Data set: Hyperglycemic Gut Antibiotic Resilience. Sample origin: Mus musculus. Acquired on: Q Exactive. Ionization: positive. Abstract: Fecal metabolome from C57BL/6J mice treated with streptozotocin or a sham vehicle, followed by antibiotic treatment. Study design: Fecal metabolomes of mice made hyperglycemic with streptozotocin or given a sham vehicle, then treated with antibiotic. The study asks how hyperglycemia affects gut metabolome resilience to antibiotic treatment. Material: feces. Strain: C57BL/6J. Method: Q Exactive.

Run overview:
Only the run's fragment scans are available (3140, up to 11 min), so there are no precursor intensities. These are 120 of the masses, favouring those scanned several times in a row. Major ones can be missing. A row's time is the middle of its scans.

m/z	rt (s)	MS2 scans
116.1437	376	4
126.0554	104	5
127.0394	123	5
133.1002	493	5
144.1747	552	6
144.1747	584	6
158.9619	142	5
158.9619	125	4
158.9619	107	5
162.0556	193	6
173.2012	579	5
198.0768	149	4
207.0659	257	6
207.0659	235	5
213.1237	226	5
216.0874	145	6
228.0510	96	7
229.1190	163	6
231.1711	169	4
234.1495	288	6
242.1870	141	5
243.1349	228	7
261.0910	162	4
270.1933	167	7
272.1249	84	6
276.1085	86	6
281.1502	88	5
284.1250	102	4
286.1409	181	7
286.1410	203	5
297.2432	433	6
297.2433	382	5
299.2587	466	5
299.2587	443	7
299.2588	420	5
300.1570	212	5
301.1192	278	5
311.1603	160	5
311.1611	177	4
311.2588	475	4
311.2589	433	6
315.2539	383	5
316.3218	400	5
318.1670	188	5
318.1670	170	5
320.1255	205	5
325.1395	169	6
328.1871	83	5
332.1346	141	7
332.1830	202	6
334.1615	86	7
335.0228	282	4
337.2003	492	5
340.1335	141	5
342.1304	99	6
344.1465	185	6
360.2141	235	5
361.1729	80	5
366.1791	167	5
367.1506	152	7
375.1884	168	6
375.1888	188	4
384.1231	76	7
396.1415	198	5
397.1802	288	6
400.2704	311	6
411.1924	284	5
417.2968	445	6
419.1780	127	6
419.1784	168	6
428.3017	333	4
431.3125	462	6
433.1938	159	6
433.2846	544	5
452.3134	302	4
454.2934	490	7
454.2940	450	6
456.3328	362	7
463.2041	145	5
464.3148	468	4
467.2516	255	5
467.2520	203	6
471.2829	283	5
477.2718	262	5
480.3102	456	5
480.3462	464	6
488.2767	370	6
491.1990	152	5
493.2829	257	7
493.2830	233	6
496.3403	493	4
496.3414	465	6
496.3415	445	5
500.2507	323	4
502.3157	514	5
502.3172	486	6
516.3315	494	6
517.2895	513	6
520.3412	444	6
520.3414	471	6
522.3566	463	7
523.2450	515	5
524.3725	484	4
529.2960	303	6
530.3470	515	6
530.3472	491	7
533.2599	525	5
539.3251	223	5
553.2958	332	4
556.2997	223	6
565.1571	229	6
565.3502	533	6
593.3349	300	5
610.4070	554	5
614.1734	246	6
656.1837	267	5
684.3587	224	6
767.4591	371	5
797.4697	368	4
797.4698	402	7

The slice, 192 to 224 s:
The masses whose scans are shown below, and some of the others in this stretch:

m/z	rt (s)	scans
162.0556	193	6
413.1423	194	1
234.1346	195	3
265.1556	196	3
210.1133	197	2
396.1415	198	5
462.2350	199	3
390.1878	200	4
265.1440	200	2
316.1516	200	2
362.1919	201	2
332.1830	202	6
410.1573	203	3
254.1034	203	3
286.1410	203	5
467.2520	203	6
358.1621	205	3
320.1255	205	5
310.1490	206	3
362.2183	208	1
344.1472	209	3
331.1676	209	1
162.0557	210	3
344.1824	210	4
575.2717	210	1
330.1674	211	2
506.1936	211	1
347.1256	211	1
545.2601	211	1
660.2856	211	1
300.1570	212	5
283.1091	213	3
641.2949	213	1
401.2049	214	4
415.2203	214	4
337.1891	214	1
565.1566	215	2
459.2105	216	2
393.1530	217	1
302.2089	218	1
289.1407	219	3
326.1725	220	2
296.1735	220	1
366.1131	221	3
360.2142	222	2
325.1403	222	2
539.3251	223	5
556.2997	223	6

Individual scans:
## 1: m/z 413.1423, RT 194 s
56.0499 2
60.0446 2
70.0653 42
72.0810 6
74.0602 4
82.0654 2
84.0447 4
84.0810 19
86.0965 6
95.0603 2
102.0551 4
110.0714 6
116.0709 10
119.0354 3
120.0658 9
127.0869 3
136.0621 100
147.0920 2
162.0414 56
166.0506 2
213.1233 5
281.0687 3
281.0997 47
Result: Likely N6-Threonylcarbamoyladenosine, CC(O)C(NC(=O)Nc1ncnc2c1ncn2C1OC(CO)C(O)C1O)C(=O)O (C15H20N6O8, [M+H]+). (p = 0.72). Likely class: Purine nucleosides.
Possible structures for C15H20N6O8 [M+H]+ (probability):
- N6-Threonylcarbamoyladenosine, CC(O)C(NC(=O)Nc1ncnc2c1ncn2C1OC(CO)C(O)C1O)C(=O)O 0.72
- CC(O)C(NC(=O)Nc1ncnc2nc[nH]c12)C(=O)OC1OC(CO)C(O)C1O 0.03
- other 0.25
Peaks:
- 70.0653 = C4H8N+
- 72.0810 = C4H10N+
- 84.0810 = C5H10N+
- 86.0965 = C5H12N+
- 110.0714 = C5H8N3+
- 116.0709 = C5H10NO2+
- 120.0658 = C4H10NO3+
- 136.0621 = C5H6N5+ protonated adenine
- 162.0414 = C6H4N5O+
- 213.1233 = C10H17N2O3+
- 281.0997 = C10H13N6O4+ (loss of C5H8O4)

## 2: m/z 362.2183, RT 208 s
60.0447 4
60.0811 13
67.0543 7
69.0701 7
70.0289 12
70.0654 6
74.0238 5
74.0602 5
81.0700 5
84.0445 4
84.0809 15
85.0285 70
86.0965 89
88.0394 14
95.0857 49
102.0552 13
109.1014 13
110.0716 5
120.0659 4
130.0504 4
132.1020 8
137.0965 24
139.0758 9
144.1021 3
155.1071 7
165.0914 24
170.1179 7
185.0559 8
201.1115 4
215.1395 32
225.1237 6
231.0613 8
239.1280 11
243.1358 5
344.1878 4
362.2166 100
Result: Probably CAR 10:1;O3, C17H31NO7, as [M+H]+. (p = 0.86).
Peaks:
- 60.0447 = C2H6NO+
- 60.0811 = C3H10N+
- 67.0543 = C5H7+
- 69.0701 = C5H9+
- 70.0289 = C3H4NO+
- 70.0654 = C4H8N+
- 74.0238 = C2H4NO2+
- 74.0602 = C3H8NO+
- 81.0700 = C6H9+
- 84.0445 = C4H6NO+
- 84.0809 = C5H10N+
- 85.0285 = C4H5O2+
- 86.0965 = C5H12N+
- 88.0394 = C3H6NO2+
- 95.0857 = C7H11+
- 102.0552 = C4H8NO2+
- 109.1014 = C8H13+
- 120.0659 = C4H10NO3+
- 130.0504 = C5H8NO3+
- 132.1020 = C6H14NO2+
- 137.0965 = C9H13O+
- 139.0758 = C8H11O2+
- 155.1071 = C9H15O2+
- 165.0914 = C10H13O2+
- 170.1179 = C9H16NO2+ (loss of C8H16O5)
- 201.1115 = C10H17O4+ (loss of C7H15NO3)
- 362.2166 = precursor

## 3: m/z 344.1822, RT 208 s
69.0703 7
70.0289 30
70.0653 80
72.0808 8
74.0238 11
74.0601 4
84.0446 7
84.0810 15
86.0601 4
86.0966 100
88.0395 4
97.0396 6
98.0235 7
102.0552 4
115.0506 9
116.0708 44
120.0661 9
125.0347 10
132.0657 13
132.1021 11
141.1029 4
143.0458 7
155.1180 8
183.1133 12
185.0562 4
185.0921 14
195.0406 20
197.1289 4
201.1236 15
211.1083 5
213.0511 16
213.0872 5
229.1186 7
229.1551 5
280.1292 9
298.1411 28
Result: Likely formula C15H25N3O6 ([M+H]+, ion C15H26N3O6+). (p = 0.99). Likely class: Carboxylic acids and derivatives.
Possible structures for C15H25N3O6 [M+H]+ (probability):
- Asp-Ile-Pro, CCC(C)C(NC(=O)C(N)CC(=O)O)C(=O)N1CCCC1C(=O)O 0.09
- Ile-Asp-Pro, CCC(C)C(N)C(=O)NC(CC(=O)O)C(=O)N1CCCC1C(=O)O 0.05
- Leu-Asp-Pro, CC(C)CC(N)C(=O)NC(CC(=O)O)C(=O)N1CCCC1C(=O)O 0.04
- other 0.82
Peaks:
- 69.0703 = C5H9+
- 70.0289 = C3H4NO+
- 70.0653 = C4H8N+
- 72.0808 = C4H10N+
- 74.0238 = C2H4NO2+
- 74.0601 = C3H8NO+
- 84.0446 = C4H6NO+
- 84.0810 = C5H10N+
- 86.0966 = C5H12N+
- 88.0395 = C3H6NO2+
- 97.0396 = C4H5N2O+
- 98.0235 = C4H4NO2+
- 102.0552 = C4H8NO2+
- 115.0506 = C4H7N2O2+
- 116.0708 = C5H10NO2+
- 120.0661 = C4H10NO3+
- 125.0347 = C5H5N2O2+
- 132.0657 = C5H10NO3+
- 132.1021 = C6H14NO2+
- 141.1029 = C7H13N2O+
- 143.0458 = C5H7N2O3+
- 155.1180 = C8H15N2O+ (loss of C7H11NO5)
- 183.1133 = C9H15N2O2+ (loss of C6H11NO4)
- 185.0921 = C8H13N2O3+ (loss of C7H13NO3)
- 201.1236 = C9H17N2O3+ (loss of C6H9NO3)
- 211.1083 = C10H15N2O3+ (loss of C5H11NO3)
- 213.0511 = C8H9N2O5+ (loss of C7H17NO)
- 213.0872 = C9H13N2O4+ (loss of C6H13NO2)
- 229.1186 = C10H17N2O4+ (loss of C5H9NO2)
- 229.1551 = C11H21N2O3+ (loss of C4H5NO3)
- 280.1292 = C13H18N3O4+
- 298.1411 = C13H20N3O5+ (loss of C2H6O)

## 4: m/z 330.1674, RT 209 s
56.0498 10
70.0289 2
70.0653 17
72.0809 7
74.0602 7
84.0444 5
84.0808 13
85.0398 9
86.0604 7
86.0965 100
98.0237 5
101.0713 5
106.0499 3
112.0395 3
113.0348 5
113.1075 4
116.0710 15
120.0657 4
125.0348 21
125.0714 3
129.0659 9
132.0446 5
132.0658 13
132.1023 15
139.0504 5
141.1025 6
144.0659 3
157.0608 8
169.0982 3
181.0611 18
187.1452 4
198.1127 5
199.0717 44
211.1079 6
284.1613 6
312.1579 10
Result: Tentative composition C14H24N3O6+. (p = 0.81).
Peaks:
- 56.0498 = C3H6N+
- 70.0653 = C4H8N+
- 72.0809 = C4H10N+
- 74.0602 = C3H8NO+
- 84.0444 = C4H6NO+
- 84.0808 = C5H10N+
- 85.0398 = C3H5N2O+
- 86.0604 = C4H8NO+
- 86.0965 = C5H12N+
- 98.0237 = C4H4NO2+
- 101.0713 = C4H9N2O+
- 113.0348 = C4H5N2O2+
- 116.0710 = C5H10NO2+
- 125.0348 = C5H5N2O2+
- 129.0659 = C5H9N2O2+
- 132.0446 = C8H6NO+
- 132.0658 = C5H10NO3+ (loss of C9H14N2O3)
- 132.1023 = C6H14NO2+ (loss of C8H10N2O4)
- 139.0504 = C6H7N2O2+ (loss of C8H17NO4)
- 141.1025 = C7H13N2O+ (loss of C7H11NO5)
- 157.0608 = C6H9N2O3+ (loss of C8H15NO3)
- 181.0611 = C8H9N2O3+ (loss of C6H15NO3)
- 187.1452 = C9H19N2O2+ (loss of C5H5NO4)
- 198.1127 = C10H16NO3+ (loss of C4H8N2O3)
- 199.0717 = C8H11N2O4+ (loss of C6H13NO2)
- 211.1079 = C10H15N2O3+ (loss of C4H9NO3)
- 284.1613 = C13H22N3O4+ (loss of CH2O2)

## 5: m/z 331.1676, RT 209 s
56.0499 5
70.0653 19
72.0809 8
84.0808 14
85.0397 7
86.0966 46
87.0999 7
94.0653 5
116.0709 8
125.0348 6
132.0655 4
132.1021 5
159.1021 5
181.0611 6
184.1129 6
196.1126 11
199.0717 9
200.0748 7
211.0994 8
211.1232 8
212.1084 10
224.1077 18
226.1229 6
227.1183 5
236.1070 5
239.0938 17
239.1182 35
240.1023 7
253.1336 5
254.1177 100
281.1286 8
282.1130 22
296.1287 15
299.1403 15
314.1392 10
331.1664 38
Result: Tentative composition C18H23N2O4+. This scan alone may not settle the call. (p = 0.57).
Peaks:
- 56.0499 = C3H6N+
- 70.0653 = C4H8N+
- 72.0809 = C4H10N+
- 84.0808 = C5H10N+
- 85.0397 = C3H5N2O+
- 86.0966 = C5H12N+
- 94.0653 = C6H8N+
- 116.0709 = C5H10NO2+
- 125.0348 = C5H5N2O2+
- 132.0655 = C5H10NO3+ (loss of C13H13NO)
- 132.1021 = C6H14NO2+ (loss of C12H9NO2)
- 159.1021 = C8H15O3+ (loss of C10H8N2O)
- 181.0611 = C8H9N2O3+ (loss of C10H14O)
- 184.1129 = C13H14N+ (loss of C5H9NO4)
- 196.1126 = C14H14N+ (loss of C4H9NO4)
- 199.0717 = C8H11N2O4+ (loss of C10H12)
- 211.1232 = C14H15N2+ (loss of C4H8O4)
- 224.1077 = C15H14NO+ (loss of C3H9NO3)
- 226.1229 = C15H16NO+ (loss of C3H7NO3)
- 227.1183 = C14H15N2O+ (loss of C4H8O3)
- 236.1070 = C16H14NO+
- 239.0938 = C15H13NO2+•
- 239.1182 = C15H15N2O+ (loss of C3H8O3)
- 240.1023 = C15H14NO2+ (loss of C3H9NO2)
- 253.1336 = C16H17N2O+ (loss of C2H6O3)
- 254.1177 = C16H16NO2+ (loss of C2H7NO2)
- 281.1286 = C17H17N2O2+
- 282.1130 = C17H16NO3+
- 296.1287 = C18H18NO3+ (loss of H2O + NH3)
- 299.1403 = C17H19N2O3+ (loss of CH4O)
- 314.1392 = C18H20NO4+ (loss of NH3)
- 331.1664 = precursor

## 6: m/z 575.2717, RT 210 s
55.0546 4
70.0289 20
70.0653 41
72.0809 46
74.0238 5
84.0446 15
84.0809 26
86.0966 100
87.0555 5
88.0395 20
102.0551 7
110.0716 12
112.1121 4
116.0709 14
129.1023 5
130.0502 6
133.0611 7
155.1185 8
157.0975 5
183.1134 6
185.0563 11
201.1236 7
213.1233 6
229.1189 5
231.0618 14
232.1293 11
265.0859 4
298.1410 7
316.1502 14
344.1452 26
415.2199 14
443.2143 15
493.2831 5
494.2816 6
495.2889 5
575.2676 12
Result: Tentative composition C23H39N6O11+. This spectrum alone may not be enough to confirm it. (p = 0.54).
Peaks:
- 55.0546 = C4H7+
- 70.0289 = C3H4NO+
- 70.0653 = C4H8N+
- 72.0809 = C4H10N+
- 74.0238 = C2H4NO2+
- 84.0446 = C4H6NO+
- 84.0809 = C5H10N+
- 86.0966 = C5H12N+
- 87.0555 = C3H7N2O+
- 88.0395 = C3H6NO2+
- 102.0551 = C4H8NO2+
- 110.0716 = C5H8N3+
- 112.1121 = C7H14N+
- 116.0709 = C5H10NO2+
- 129.1023 = C6H13N2O+
- 130.0502 = C5H8NO3+
- 133.0611 = C4H9N2O3+
- 155.1185 = C8H15N2O+
- 157.0975 = C7H13N2O2+
- 183.1134 = C9H15N2O2+
- 185.0563 = C7H9N2O4+
- 201.1236 = C9H17N2O3+
- 213.1233 = C10H17N2O3+
- 229.1189 = C10H17N2O4+
- 231.0618 = C8H11N2O6+
- 232.1293 = C9H18N3O4+
- 265.0859 = C17H13O3+
- 298.1410 = C13H20N3O5+
- 316.1502 = C13H22N3O6+
- 344.1452 = C14H22N3O7+
- 443.2143 = C19H31N4O8+ (loss of C4H8N2O3)
- 575.2676 = precursor

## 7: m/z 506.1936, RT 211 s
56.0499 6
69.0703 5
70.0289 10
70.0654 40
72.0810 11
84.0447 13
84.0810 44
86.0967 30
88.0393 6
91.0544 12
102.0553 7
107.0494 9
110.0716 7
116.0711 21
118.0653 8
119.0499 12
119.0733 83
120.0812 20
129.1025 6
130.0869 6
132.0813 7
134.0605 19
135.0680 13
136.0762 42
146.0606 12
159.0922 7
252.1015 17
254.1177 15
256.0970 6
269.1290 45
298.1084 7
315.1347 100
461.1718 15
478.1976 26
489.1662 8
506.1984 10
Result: Tentative composition C27H28N3O7+. (p = 0.76).
Possible structures for C27H27N3O7 [M+H]+ (probability):
- NC1Cc2ccc(O)c(c2)Oc2ccc(cc2)CC(C(=O)O)NC(=O)C(Cc2ccc(O)cc2)NC1=O (in silico) 0.12
- other 0.88
Peaks:
- 56.0499 = C3H6N+
- 69.0703 = C5H9+
- 70.0289 = C3H4NO+
- 70.0654 = C4H8N+
- 72.0810 = C4H10N+
- 84.0447 = C4H6NO+
- 84.0810 = C5H10N+
- 86.0967 = C5H12N+
- 88.0393 = C3H6NO2+
- 91.0544 = C7H7+
- 102.0553 = C4H8NO2+
- 107.0494 = C7H7O+
- 110.0716 = C5H8N3+
- 116.0711 = C5H10NO2+
- 118.0653 = C8H8N+
- 119.0499 = C8H7O+
- 119.0733 = C8H9N+•
- 120.0812 = C8H10N+
- 129.1025 = C6H13N2O+
- 130.0869 = C6H12NO2+
- 132.0813 = C9H10N+
- 134.0605 = C8H8NO+
- 135.0680 = C8H9NO+•
- 136.0762 = C8H10NO+
- 146.0606 = C9H8NO+
- 159.0922 = C10H11N2+
- 252.1015 = C16H14NO2+
- 254.1177 = C16H16NO2+
- 256.0970 = C15H14NO3+
- 269.1290 = C16H17N2O2+
- 298.1084 = C17H16NO4+
- 315.1347 = C17H19N2O4+ (loss of C10H9NO3)
- 461.1718 = C26H25N2O6+ (loss of CH3NO)
- 478.1976 = C26H28N3O6+ (loss of CO)
- 489.1662 = C27H25N2O7+ (loss of NH3)
- 506.1984 = precursor

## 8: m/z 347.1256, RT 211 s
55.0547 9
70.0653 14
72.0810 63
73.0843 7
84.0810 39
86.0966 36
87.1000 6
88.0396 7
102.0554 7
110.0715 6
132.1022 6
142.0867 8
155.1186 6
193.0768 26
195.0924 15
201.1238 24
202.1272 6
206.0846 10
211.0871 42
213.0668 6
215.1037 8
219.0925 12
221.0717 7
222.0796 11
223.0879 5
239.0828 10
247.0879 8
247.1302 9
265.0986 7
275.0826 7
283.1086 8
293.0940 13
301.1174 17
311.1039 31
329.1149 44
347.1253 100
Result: Likely formula C17H18N2O6 ([M+H]+, ion C17H19N2O6+). (p = 0.76).
Peaks:
- 55.0547 = C4H7+
- 70.0653 = C4H8N+
- 72.0810 = C4H10N+
- 84.0810 = C5H10N+
- 86.0966 = C5H12N+
- 88.0396 = C3H6NO2+
- 102.0554 = C4H8NO2+
- 142.0867 = C7H12NO2+
- 193.0768 = C13H9N2+ (loss of C4H10O6)
- 195.0924 = C13H11N2+ (loss of C4H8O6)
- 206.0846 = C14H10N2+•
- 211.0871 = C13H11N2O+ (loss of C4H8O5)
- 213.0668 = C12H9N2O2+ (loss of C5H10O4)
- 215.1037 = C9H15N2O4+ (loss of C8H4O2)
- 219.0925 = C15H11N2+
- 221.0717 = C14H9N2O+
- 222.0796 = C14H10N2O+•
- 223.0879 = C14H11N2O+ (loss of C3H8O5)
- 239.0828 = C14H11N2O2+ (loss of C3H8O4)
- 247.0879 = C16H11N2O+
- 265.0986 = C16H13N2O2+
- 275.0826 = C17H11N2O2+
- 283.1086 = C16H15N2O3+ (loss of CH2O2 + H2O)
- 311.1039 = C17H15N2O4+ (loss of 2 H2O)
- 329.1149 = C17H17N2O5+ (loss of H2O)
- 347.1253 = precursor

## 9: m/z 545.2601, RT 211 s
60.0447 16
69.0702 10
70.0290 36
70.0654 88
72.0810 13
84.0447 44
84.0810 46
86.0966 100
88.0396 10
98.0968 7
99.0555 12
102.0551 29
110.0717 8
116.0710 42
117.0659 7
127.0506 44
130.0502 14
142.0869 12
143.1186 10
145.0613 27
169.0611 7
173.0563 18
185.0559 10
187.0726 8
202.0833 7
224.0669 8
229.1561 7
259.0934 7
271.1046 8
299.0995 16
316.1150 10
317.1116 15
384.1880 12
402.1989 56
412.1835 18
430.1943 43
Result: Likely formula C22H36N6O10 ([M+H]+, ion C22H37N6O10+). (p = 0.71).
Peaks:
- 60.0447 = C2H6NO+
- 69.0702 = C5H9+
- 70.0290 = C3H4NO+
- 70.0654 = C4H8N+
- 72.0810 = C4H10N+
- 84.0447 = C4H6NO+
- 84.0810 = C5H10N+
- 86.0966 = C5H12N+
- 88.0396 = C3H6NO2+
- 98.0968 = C6H12N+
- 99.0555 = C4H7N2O+
- 102.0551 = C4H8NO2+
- 110.0717 = C5H8N3+
- 116.0710 = C5H10NO2+
- 117.0659 = C4H9N2O2+
- 127.0506 = C5H7N2O2+
- 130.0502 = C5H8NO3+
- 142.0869 = C7H12NO2+
- 143.1186 = C7H15N2O+
- 145.0613 = C5H9N2O3+
- 169.0611 = C7H9N2O3+
- 173.0563 = C6H9N2O4+
- 185.0559 = C7H9N2O4+
- 202.0833 = C7H12N3O4+
- 224.0669 = C9H10N3O4+
- 229.1561 = C11H21N2O3+
- 271.1046 = C10H15N4O5+
- 299.0995 = C11H15N4O6+
- 316.1150 = C12H18N3O7+
- 317.1116 = C13H19NO8+•
- 402.1989 = C16H28N5O7+ (loss of C6H9NO3)
- 412.1835 = C17H26N5O7+ (loss of C5H11NO3)
- 430.1943 = C17H28N5O8+ (loss of C5H9NO2)

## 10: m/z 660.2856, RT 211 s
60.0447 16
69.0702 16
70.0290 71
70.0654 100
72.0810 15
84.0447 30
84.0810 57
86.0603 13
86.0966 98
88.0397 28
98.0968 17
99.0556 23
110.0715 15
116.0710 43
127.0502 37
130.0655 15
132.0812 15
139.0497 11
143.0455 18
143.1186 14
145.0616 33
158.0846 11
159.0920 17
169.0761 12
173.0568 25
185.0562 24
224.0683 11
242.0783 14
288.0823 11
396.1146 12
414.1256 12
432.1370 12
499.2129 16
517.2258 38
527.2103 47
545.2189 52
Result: Likely formula C26H41N7O13 ([M+H]+, ion C26H42N7O13+). (p = 0.86).
Peaks:
- 60.0447 = C2H6NO+
- 69.0702 = C5H9+
- 70.0290 = C3H4NO+
- 70.0654 = C4H8N+
- 72.0810 = C4H10N+
- 84.0447 = C4H6NO+
- 84.0810 = C5H10N+
- 86.0603 = C4H8NO+
- 86.0966 = C5H12N+
- 88.0397 = C3H6NO2+
- 98.0968 = C6H12N+
- 99.0556 = C4H7N2O+
- 110.0715 = C5H8N3+
- 116.0710 = C5H10NO2+
- 127.0502 = C5H7N2O2+
- 130.0655 = C9H8N+
- 132.0812 = C9H10N+
- 139.0497 = C6H7N2O2+
- 143.0455 = C5H7N2O3+
- 143.1186 = C7H15N2O+
- 145.0616 = C5H9N2O3+
- 158.0846 = C10H10N2+•
- 159.0920 = C10H11N2+
- 169.0761 = C11H9N2+
- 185.0562 = C7H9N2O4+
- 224.0683 = C10H6N7+
- 432.1370 = C15H22N5O10+
- 517.2258 = C20H33N6O10+ (loss of C6H9NO3)
- 527.2103 = C21H31N6O10+ (loss of C5H11NO3)
- 545.2189 = C21H33N6O11+ (loss of C5H9NO2)

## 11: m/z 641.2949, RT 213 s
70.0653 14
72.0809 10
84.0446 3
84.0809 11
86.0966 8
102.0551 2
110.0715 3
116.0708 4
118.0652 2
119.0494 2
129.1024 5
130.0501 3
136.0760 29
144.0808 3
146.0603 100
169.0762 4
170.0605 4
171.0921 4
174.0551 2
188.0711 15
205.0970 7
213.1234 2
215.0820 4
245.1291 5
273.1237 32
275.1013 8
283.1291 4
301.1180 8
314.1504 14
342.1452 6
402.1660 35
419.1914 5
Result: Small ions: 136.0760 C8H10NO+, 86.0966 C5H12N+, 84.0809 C5H10N+, 72.0809 C4H10N+, 70.0653 C4H8N+. Possible markers: 136.0760 (tyrosine immonium). No confident formula. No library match.

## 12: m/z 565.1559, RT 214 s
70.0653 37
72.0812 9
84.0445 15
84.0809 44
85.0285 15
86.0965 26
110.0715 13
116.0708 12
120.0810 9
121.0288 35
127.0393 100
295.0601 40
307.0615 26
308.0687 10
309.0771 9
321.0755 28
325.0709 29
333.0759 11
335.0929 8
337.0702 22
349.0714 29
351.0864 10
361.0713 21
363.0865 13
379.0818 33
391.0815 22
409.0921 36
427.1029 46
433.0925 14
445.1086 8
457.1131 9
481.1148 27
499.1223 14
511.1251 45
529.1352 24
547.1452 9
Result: Precursor loses 2 H2O to 529.1352, 3 H2O to 511.1251. Small ions: 127.0393 C6H7O3+, 120.0810 C8H10N+, 116.0708 C5H10NO2+, 110.0715 C5H8N3+, 86.0965 C5H12N+, 85.0285 C4H5O2+, 84.0809 C5H10N+, 84.0445 C4H6NO+, 72.0812 C4H10N+, 70.0653 C4H8N+. Possible markers: 86.0965 (leucine or isoleucine immonium), 84.0809 (lysine or pipecolate immonium), 84.0445 (glutamate or glutamine fragment). No confident formula. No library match.

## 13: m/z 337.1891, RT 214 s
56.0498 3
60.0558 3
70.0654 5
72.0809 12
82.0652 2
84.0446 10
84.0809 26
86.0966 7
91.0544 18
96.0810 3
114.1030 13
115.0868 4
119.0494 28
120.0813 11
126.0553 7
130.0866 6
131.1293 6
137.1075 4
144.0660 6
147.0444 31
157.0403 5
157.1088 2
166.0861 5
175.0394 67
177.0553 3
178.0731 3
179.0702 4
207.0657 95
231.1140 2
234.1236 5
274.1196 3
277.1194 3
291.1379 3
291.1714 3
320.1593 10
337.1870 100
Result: Likely Sinapoylagmatine, COc1cc(C=CC(=O)NCCCCN=C(N)N)cc(OC)c1O or a close isomer (C16H24N4O4, [M+H]+). (p = 0.89). Likely class: Cinnamic acids and derivatives.
Possible structures for C16H24N4O4 [M+H]+ (probability):
- Sinapoylagmatine, COc1cc(C=CC(=O)NCCCCN=C(N)N)cc(OC)c1O 0.35
- other 0.65
Peaks:
- 70.0654 = C4H8N+
- 72.0809 = C4H10N+
- 84.0446 = C4H6NO+
- 84.0809 = C5H10N+
- 86.0966 = C5H12N+
- 91.0544 = C7H7+
- 114.1030 = C5H12N3+
- 115.0868 = C5H11N2O+
- 119.0494 = C8H7O+
- 120.0813 = C8H10N+
- 126.0553 = C6H8NO2+
- 130.0866 = C6H12NO2+
- 131.1293 = C5H15N4+
- 137.1075 = C8H13N2+
- 144.0660 = C6H10NO3+ (loss of C10H15N3O)
- 147.0444 = C9H7O2+ (loss of C7H18N4O2)
- 157.0403 = C9H5N2O+
- 166.0861 = C9H12NO2+ (loss of C7H13N3O2)
- 175.0394 = C10H7O3+ (loss of C6H18N4O)
- 207.0657 = C11H11O4+ (loss of C5H14N4)
- 234.1236 = C12H16N3O2+ (loss of C4H9NO2)
- 337.1870 = precursor

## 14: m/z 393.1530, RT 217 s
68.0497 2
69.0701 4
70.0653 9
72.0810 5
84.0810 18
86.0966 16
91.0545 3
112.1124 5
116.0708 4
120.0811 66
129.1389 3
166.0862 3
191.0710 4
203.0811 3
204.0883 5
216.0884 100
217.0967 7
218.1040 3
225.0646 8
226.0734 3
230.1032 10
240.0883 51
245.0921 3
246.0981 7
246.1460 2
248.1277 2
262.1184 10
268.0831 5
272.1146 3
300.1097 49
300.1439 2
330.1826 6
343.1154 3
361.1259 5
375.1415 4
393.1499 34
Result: [M+H]+ of C16H20N6O6; best candidate, uncertain: COC(=O)NC(C(=O)OC)C(O)Cc1c(C)nc2n(C)c3nc[nH]c3c(=O)n12. (p = 0.65). Likely class: Carboxylic acids and derivatives.
Possible structures for C16H20N6O6 [M+H]+ (probability):
- COC(=O)NC(C(=O)OC)C(O)Cc1c(C)nc2n(C)c3nc[nH]c3c(=O)n12 0.65
- other 0.35
Peaks:
- 70.0653 = C4H8N+
- 72.0810 = C4H10N+
- 84.0810 = C5H10N+
- 86.0966 = C5H12N+
- 112.1124 = C7H14N+
- 120.0811 = C8H10N+
- 191.0710 = C11H11O3+
- 204.0883 = C9H10N5O+ (loss of C7H11NO5)
- 216.0884 = C10H10N5O+ (loss of C6H11NO5)
- 217.0967 = C12H13N2O2+ (loss of C4H8N4O4)
- 240.0883 = C12H10N5O+ (loss of C4H11NO5)
- 262.1184 = C13H16N3O3+ (loss of C3H5N3O3)
- 300.1097 = C14H14N5O3+ (loss of C2H7NO3)
- 361.1259 = C15H17N6O5+ (loss of CH4O)
- 375.1415 = C16H19N6O5+ (loss of H2O)
- 393.1499 = precursor

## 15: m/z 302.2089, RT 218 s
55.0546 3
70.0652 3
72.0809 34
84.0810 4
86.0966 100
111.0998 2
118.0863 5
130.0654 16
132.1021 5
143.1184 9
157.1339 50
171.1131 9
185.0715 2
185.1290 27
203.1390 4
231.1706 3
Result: [M+H]+ of C14H27N3O4; a weak lead is Ala-Ile-Val, CCC(C)C(NC(=O)C(C)N)C(=O)NC(C(=O)O)C(C)C or something close to it. (p = 0.56).
Peaks:
- 72.0809 = C4H10N+
- 84.0810 = C5H10N+
- 86.0966 = C5H12N+
- 118.0863 = C5H12NO2+ (loss of C9H16N2O2)
- 130.0654 = C9H8N+
- 132.1021 = C6H14NO2+ (loss of C8H14N2O2)
- 143.1184 = C7H15N2O+ (loss of C7H13NO3)
- 157.1339 = C8H17N2O+ (loss of C6H11NO3)
- 171.1131 = C8H15N2O2+ (loss of C6H13NO2)
- 185.1290 = C9H17N2O2+ (loss of C5H11NO2)

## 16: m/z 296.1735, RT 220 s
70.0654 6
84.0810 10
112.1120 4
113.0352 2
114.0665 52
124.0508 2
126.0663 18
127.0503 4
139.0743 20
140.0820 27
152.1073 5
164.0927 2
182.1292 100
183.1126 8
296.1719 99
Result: Small ions: 152.1073 C9H14NO+, 140.0820 C6H10N3O+, 126.0663 C5H8N3O+, 114.0665 C4H8N3O+, 84.0810 C5H10N+, 70.0654 C4H8N+. Ranked ion formulas (unconfirmed): C13H22N5O3+, score 0.09. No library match.

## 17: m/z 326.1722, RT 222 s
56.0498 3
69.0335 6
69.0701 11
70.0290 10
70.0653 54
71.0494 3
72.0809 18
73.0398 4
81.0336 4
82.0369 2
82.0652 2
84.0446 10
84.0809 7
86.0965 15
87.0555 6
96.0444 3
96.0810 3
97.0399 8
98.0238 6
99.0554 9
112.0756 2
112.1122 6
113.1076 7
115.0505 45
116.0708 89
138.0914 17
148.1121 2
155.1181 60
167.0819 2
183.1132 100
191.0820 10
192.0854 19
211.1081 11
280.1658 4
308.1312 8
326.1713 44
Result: Tentative composition C15H24N3O5+. This scan alone may not settle the call. (p = 0.73).
Peaks:
- 69.0335 = C4H5O+
- 69.0701 = C5H9+
- 70.0290 = C3H4NO+
- 70.0653 = C4H8N+
- 72.0809 = C4H10N+
- 73.0398 = C2H5N2O+
- 84.0446 = C4H6NO+
- 84.0809 = C5H10N+
- 86.0965 = C5H12N+
- 87.0555 = C3H7N2O+
- 97.0399 = C4H5N2O+
- 98.0238 = C4H4NO2+
- 99.0554 = C4H7N2O+
- 112.1122 = C7H14N+
- 113.1076 = C6H13N2+
- 115.0505 = C4H7N2O2+
- 116.0708 = C5H10NO2+
- 138.0914 = C8H12NO+ (loss of C7H12N2O4)
- 155.1181 = C8H15N2O+ (loss of C7H9NO4)
- 183.1132 = C9H15N2O2+ (loss of C6H9NO3)
- 191.0820 = C10H11N2O2+ (loss of C5H13NO3)
- 211.1081 = C10H15N2O3+ (loss of C5H9NO2)
- 326.1713 = precursor

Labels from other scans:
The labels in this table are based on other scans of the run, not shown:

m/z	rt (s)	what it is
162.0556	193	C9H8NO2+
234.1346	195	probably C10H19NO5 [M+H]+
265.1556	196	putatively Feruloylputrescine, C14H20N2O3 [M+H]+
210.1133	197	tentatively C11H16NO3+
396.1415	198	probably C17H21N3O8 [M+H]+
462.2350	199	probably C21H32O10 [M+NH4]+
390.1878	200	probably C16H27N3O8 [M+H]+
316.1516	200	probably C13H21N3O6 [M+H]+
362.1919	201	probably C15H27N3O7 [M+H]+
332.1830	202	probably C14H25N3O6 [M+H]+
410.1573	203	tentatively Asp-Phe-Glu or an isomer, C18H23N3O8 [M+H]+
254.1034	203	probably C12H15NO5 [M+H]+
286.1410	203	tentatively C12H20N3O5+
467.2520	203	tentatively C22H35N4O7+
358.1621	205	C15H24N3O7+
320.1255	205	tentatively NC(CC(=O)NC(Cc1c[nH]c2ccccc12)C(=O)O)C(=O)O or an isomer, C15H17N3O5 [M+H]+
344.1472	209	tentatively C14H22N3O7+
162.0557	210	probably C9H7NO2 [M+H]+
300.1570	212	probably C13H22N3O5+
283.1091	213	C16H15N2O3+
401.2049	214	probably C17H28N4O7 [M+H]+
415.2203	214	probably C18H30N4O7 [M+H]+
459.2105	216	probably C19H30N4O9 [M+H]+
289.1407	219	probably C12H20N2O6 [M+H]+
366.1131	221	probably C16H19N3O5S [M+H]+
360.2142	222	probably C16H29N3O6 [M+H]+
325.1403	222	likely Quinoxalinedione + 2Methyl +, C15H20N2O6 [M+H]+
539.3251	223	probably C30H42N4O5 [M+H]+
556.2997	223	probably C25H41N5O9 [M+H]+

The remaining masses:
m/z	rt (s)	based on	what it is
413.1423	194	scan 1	likely N6-Threonylcarbamoyladenosine, C15H20N6O8 [M+H]+
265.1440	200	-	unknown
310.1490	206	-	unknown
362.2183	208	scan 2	likely CAR 10:1;O3, C17H31NO7 [M+H]+
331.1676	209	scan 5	tentatively C18H23N2O4+
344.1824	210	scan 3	probably C15H25N3O6 [M+H]+
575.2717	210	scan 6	tentatively C23H39N6O11+
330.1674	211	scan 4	tentatively C14H24N3O6+
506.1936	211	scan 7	tentatively C27H28N3O7+
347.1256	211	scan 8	probably C17H18N2O6 [M+H]+
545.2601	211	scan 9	probably C22H36N6O10 [M+H]+
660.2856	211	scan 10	probably C26H41N7O13 [M+H]+
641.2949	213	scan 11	unknown
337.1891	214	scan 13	likely Sinapoylagmatine or an isomer, C16H24N4O4 [M+H]+
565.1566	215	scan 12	unknown
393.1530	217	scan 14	tentatively COC(=O)NC(C(=O)OC)C(O)Cc1c(C)nc2n(C)c3nc[nH]c3c(=O)n12, C16H20N6O6 [M+H]+
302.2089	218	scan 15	tentatively Ala-Ile-Val or an isomer, C14H27N3O4 [M+H]+
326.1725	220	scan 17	tentatively C15H24N3O5+
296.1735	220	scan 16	unknown